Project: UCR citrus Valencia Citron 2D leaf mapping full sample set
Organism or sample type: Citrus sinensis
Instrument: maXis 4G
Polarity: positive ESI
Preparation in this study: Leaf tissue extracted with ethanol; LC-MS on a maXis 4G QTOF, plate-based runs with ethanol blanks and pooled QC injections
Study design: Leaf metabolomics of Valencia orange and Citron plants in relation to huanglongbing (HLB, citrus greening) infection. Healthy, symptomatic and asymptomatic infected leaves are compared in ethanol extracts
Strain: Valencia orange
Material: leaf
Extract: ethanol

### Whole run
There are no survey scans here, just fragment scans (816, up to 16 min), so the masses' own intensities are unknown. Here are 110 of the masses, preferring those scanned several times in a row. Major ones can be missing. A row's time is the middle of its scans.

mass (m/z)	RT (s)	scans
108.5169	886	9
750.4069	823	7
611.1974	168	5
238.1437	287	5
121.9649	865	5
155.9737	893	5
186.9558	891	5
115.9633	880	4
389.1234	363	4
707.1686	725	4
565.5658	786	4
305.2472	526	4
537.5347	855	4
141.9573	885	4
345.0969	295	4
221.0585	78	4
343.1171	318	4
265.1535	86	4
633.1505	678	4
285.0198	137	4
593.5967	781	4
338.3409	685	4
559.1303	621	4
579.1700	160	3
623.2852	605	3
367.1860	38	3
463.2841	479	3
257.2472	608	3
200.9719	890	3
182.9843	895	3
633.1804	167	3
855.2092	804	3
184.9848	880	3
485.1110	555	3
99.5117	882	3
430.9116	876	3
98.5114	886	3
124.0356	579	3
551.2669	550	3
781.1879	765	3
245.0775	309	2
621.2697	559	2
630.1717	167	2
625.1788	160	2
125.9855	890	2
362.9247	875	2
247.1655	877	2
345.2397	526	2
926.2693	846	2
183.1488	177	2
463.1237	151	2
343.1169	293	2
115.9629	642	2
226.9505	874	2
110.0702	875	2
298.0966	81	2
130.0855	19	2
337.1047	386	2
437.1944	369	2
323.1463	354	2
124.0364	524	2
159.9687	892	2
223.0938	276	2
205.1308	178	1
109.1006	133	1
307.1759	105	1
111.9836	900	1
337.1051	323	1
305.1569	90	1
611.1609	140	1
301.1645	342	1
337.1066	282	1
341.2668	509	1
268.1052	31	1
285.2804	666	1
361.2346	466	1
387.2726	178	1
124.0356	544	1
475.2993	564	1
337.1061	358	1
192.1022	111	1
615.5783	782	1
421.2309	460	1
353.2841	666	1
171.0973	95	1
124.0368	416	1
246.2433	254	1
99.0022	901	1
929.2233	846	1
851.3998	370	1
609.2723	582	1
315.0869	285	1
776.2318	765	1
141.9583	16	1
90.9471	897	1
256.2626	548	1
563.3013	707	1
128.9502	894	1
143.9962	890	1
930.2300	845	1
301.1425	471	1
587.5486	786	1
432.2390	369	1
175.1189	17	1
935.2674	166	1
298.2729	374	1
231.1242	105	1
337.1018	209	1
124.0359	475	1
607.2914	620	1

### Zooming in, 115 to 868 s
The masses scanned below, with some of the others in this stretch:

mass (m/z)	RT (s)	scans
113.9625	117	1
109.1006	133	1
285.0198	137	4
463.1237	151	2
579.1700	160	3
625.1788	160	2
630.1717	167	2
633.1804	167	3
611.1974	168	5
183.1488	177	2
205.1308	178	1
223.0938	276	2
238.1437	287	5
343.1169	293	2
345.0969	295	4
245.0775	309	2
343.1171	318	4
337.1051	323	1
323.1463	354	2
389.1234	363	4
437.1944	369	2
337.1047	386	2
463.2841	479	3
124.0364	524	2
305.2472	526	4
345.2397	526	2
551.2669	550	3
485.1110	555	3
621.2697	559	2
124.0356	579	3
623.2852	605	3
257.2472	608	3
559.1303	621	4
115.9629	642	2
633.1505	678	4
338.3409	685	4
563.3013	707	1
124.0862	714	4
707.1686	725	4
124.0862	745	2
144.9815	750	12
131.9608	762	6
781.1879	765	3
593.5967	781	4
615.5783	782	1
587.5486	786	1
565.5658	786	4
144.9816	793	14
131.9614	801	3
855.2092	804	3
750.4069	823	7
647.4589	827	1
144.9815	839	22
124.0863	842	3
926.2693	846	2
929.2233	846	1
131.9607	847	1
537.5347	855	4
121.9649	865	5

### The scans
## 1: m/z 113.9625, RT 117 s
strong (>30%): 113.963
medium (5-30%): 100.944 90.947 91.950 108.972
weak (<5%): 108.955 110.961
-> Reads as inorganic or metal-containing ion. A better scan would help confirm this.

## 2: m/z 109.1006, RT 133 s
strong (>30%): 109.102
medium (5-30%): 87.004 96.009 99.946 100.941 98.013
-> Tentative composition C8H13+. A better scan would help confirm this.

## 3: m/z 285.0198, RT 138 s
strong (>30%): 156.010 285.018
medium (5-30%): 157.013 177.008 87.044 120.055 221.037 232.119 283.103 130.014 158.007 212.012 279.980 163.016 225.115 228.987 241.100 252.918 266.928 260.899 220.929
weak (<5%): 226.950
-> [M+H]+ of C10H9ClN4O2S; best candidate, uncertain: Sulfachloropyridazine, Nc1ccc(S(=O)(=O)Nc2ccc(Cl)nn2)cc1.
Candidates for C10H9ClN4O2S [M+H]+, with the chance of each:
Sulfachloropyridazine, Nc1ccc(S(=O)(=O)Nc2ccc(Cl)nn2)cc1 0.56
Sulfaclozine, Nc1ccc(S(=O)(=O)Nc2cncc(Cl)n2)cc1 0.39
none of these 0.05
Peaks:
87.044 C4H7O2+ loss of C6H3ClN4S
120.055 C6H6N3+ loss of C4H4ClNO2S
156.010 C6H6NO2S+ loss of C4H4ClN3
221.037 C10H9N2O2S+ loss of HClN2
285.018 C10H10ClN4O2S+ (precursor)

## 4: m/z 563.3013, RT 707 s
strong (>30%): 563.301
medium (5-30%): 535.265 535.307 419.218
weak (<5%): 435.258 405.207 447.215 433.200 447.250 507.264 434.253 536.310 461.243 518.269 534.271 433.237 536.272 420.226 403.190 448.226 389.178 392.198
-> Precursor loses CO to 535.307.

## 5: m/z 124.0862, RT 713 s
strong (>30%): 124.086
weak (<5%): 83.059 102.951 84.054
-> Ion formula C6H10N3+; adduct and structure open. A better scan would help confirm this.

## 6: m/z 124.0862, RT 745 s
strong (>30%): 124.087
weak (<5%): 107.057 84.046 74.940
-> Tentative composition C6H10N3+.

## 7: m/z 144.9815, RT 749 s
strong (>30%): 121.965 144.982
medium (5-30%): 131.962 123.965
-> Reads as inorganic or metal-containing ion.

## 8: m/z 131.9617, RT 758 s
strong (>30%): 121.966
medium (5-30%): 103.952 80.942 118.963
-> Reads as inorganic or metal-containing ion.

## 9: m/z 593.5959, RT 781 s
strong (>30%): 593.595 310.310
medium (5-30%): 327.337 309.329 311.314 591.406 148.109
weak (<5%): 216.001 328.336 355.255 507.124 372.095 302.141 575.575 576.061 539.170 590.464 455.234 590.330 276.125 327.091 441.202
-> Tentative composition C38H77N2O2+.
Candidates for C38H76N2O2 [M+H]+, with the chance of each:
CCCCCCCCCCCCCCCCCC(=O)NCCNC(=O)CCCCCCCCCCCCCCCCC 0.46
CC(C)CCCCCCCCCCCCCCC(=O)NCCNC(=O)CCCCCCCCCCCCCCC(C)C 0.03
none of these 0.51
Peaks:
310.310 C20H40NO+
327.337 C20H43N2O+
593.595 C38H77N2O2+ (precursor)

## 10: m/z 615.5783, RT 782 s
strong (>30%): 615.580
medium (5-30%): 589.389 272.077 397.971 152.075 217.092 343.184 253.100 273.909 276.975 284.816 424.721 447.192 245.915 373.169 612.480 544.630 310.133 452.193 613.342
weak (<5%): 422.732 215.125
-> Tentative composition C38H76N2NaO2+. This ion alone may not settle the call.

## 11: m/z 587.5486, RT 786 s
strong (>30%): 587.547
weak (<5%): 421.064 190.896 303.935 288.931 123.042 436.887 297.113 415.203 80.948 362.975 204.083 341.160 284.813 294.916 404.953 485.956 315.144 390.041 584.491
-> Ion formula C36H72N2NaO2+; adduct and structure open. This ion alone may not settle the call.

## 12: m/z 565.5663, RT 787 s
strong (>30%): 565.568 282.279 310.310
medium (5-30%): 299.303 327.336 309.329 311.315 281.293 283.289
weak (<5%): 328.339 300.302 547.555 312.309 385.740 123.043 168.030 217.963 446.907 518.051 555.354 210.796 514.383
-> [M+H]+ of C36H72N2O2; probably N-[2-(hexadecanoylamino)ethyl]octadecanamide, CCCCCCCCCCCCCCCCCC(=O)NCCNC(=O)CCCCCCCCCCCCCCC or a near isomer.
Peaks:
281.293 C18H37N2+
282.279 C18H36NO+
299.303 C18H39N2O+
310.310 C20H40NO+
327.336 C20H43N2O+
547.555 C36H71N2O+ loss of H2O
565.568 C36H73N2O2+ (precursor)

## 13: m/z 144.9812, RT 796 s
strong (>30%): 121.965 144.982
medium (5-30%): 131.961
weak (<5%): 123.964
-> Reads as inorganic or metal-containing ion.

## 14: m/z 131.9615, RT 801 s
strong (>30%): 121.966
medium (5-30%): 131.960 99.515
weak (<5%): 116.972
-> Reads as inorganic or metal-containing ion. A better scan would help confirm this.

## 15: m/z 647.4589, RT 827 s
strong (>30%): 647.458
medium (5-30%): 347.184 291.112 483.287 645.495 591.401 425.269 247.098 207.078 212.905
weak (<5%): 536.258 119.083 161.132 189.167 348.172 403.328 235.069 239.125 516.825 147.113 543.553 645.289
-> Tentative composition C42H64O3P+. A better scan would help confirm this.

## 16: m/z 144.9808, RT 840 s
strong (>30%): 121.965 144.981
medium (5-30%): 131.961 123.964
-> Reads as inorganic or metal-containing ion.

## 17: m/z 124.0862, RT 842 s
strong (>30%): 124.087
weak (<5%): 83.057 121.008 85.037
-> Ion formula C6H10N3+; adduct and structure open. A better scan would help confirm this.

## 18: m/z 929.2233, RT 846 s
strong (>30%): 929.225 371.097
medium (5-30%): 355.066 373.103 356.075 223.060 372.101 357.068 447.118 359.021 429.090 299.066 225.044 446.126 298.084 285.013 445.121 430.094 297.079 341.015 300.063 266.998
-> Reads as siloxane background ion. A better scan would help confirm this.

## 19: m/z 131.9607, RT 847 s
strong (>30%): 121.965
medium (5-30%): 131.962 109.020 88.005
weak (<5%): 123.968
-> Reads as inorganic or metal-containing ion.

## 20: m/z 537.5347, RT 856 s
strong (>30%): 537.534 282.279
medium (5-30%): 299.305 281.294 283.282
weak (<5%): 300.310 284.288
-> Tentatively N-[2-(hexadecanoylamino)ethyl]hexadecanamide, CCCCCCCCCCCCCCCC(=O)NCCNC(=O)CCCCCCCCCCCCCCC or a related isomer (C34H68N2O2, [M+H]+).
Peaks:
281.294 C18H37N2+
282.279 C18H36NO+
299.305 C18H39N2O+
537.534 C34H69N2O2+ (precursor)

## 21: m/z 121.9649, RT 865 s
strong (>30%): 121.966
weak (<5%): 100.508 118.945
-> Reads as inorganic or metal-containing ion. A better scan would help confirm this.

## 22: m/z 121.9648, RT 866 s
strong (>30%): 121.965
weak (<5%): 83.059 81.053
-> Reads as inorganic or metal-containing ion. A better scan would help confirm this.

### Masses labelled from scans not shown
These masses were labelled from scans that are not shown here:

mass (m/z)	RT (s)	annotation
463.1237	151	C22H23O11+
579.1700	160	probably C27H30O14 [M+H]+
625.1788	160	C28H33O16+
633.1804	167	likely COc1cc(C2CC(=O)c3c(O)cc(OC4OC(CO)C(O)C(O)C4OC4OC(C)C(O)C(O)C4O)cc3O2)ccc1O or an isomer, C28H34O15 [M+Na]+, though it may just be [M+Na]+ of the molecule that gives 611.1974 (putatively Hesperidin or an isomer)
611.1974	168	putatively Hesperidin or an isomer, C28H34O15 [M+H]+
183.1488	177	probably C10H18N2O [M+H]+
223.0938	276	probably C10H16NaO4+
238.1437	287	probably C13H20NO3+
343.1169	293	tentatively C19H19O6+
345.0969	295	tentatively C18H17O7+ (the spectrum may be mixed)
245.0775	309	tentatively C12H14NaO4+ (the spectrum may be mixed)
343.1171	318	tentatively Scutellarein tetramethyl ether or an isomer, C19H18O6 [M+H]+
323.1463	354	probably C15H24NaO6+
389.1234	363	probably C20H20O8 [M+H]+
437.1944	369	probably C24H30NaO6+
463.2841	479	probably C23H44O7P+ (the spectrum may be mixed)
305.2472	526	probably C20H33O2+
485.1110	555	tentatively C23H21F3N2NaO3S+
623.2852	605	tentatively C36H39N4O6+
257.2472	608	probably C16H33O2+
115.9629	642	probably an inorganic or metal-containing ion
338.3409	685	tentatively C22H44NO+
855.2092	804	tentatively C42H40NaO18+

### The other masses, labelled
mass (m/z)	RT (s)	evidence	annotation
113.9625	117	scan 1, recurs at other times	probably an inorganic or metal-containing ion (perhaps background, or a peak's tail)
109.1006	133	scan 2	tentatively C8H13+
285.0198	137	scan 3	tentatively Sulfachloropyridazine, C10H9ClN4O2S [M+H]+, often an added standard
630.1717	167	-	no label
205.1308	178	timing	probably [M+Na]+ of the molecule that gives 183.1488 (C10H18N2O)
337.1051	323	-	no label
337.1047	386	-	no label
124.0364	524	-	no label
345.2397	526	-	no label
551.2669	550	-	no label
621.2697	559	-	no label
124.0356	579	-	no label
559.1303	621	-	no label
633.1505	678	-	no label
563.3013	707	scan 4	no label
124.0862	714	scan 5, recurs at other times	probably C6H10N3+ (perhaps background, or a peak's tail)
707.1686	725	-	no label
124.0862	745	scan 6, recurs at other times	tentatively C6H10N3+ (perhaps background, or a peak's tail)
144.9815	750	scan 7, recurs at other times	probably an inorganic or metal-containing ion (perhaps background, or a peak's tail)
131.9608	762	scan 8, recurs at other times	probably an inorganic or metal-containing ion (perhaps background, or a peak's tail)
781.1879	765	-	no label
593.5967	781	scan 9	tentatively C38H77N2O2+
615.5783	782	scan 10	tentatively C38H76N2NaO2+
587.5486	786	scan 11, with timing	probably [M+Na]+ of the molecule that gives 565.5658 (likely N-[2-(hexadecanoylamino)ethyl]octadecanamide or an isomer), usually a lab contaminant
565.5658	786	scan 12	likely N-[2-(hexadecanoylamino)ethyl]octadecanamide or an isomer, C36H72N2O2 [M+H]+, usually a lab contaminant
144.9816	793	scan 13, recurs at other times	probably an inorganic or metal-containing ion (perhaps background, or a peak's tail)
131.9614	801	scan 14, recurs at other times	probably an inorganic or metal-containing ion (perhaps background, or a peak's tail)
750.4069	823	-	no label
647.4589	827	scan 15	tentatively C42H64O3P+
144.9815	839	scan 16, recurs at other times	probably an inorganic or metal-containing ion (perhaps background, or a peak's tail)
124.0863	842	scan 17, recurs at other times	probably C6H10N3+ (perhaps background, or a peak's tail)
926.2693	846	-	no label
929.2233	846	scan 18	probably a siloxane background ion
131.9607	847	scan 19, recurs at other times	probably an inorganic or metal-containing ion (perhaps background, or a peak's tail)
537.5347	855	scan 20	tentatively N-[2-(hexadecanoylamino)ethyl]hexadecanamide or an isomer, C34H68N2O2 [M+H]+, usually a lab contaminant
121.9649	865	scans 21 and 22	probably an inorganic or metal-containing ion

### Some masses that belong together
- At 177 s, 2 masses probably come from one molecule, C10H18N2O: 183.1488 [M+H]+ and 205.1308 [M+Na]+.
- At 786 s, 2 masses probably come from one molecule, likely N-[2-(hexadecanoylamino)ethyl]octadecanamide or an isomer (C36H72N2O2), usually a lab contaminant: 565.5658 [M+H]+ and 587.5486 [M+Na]+.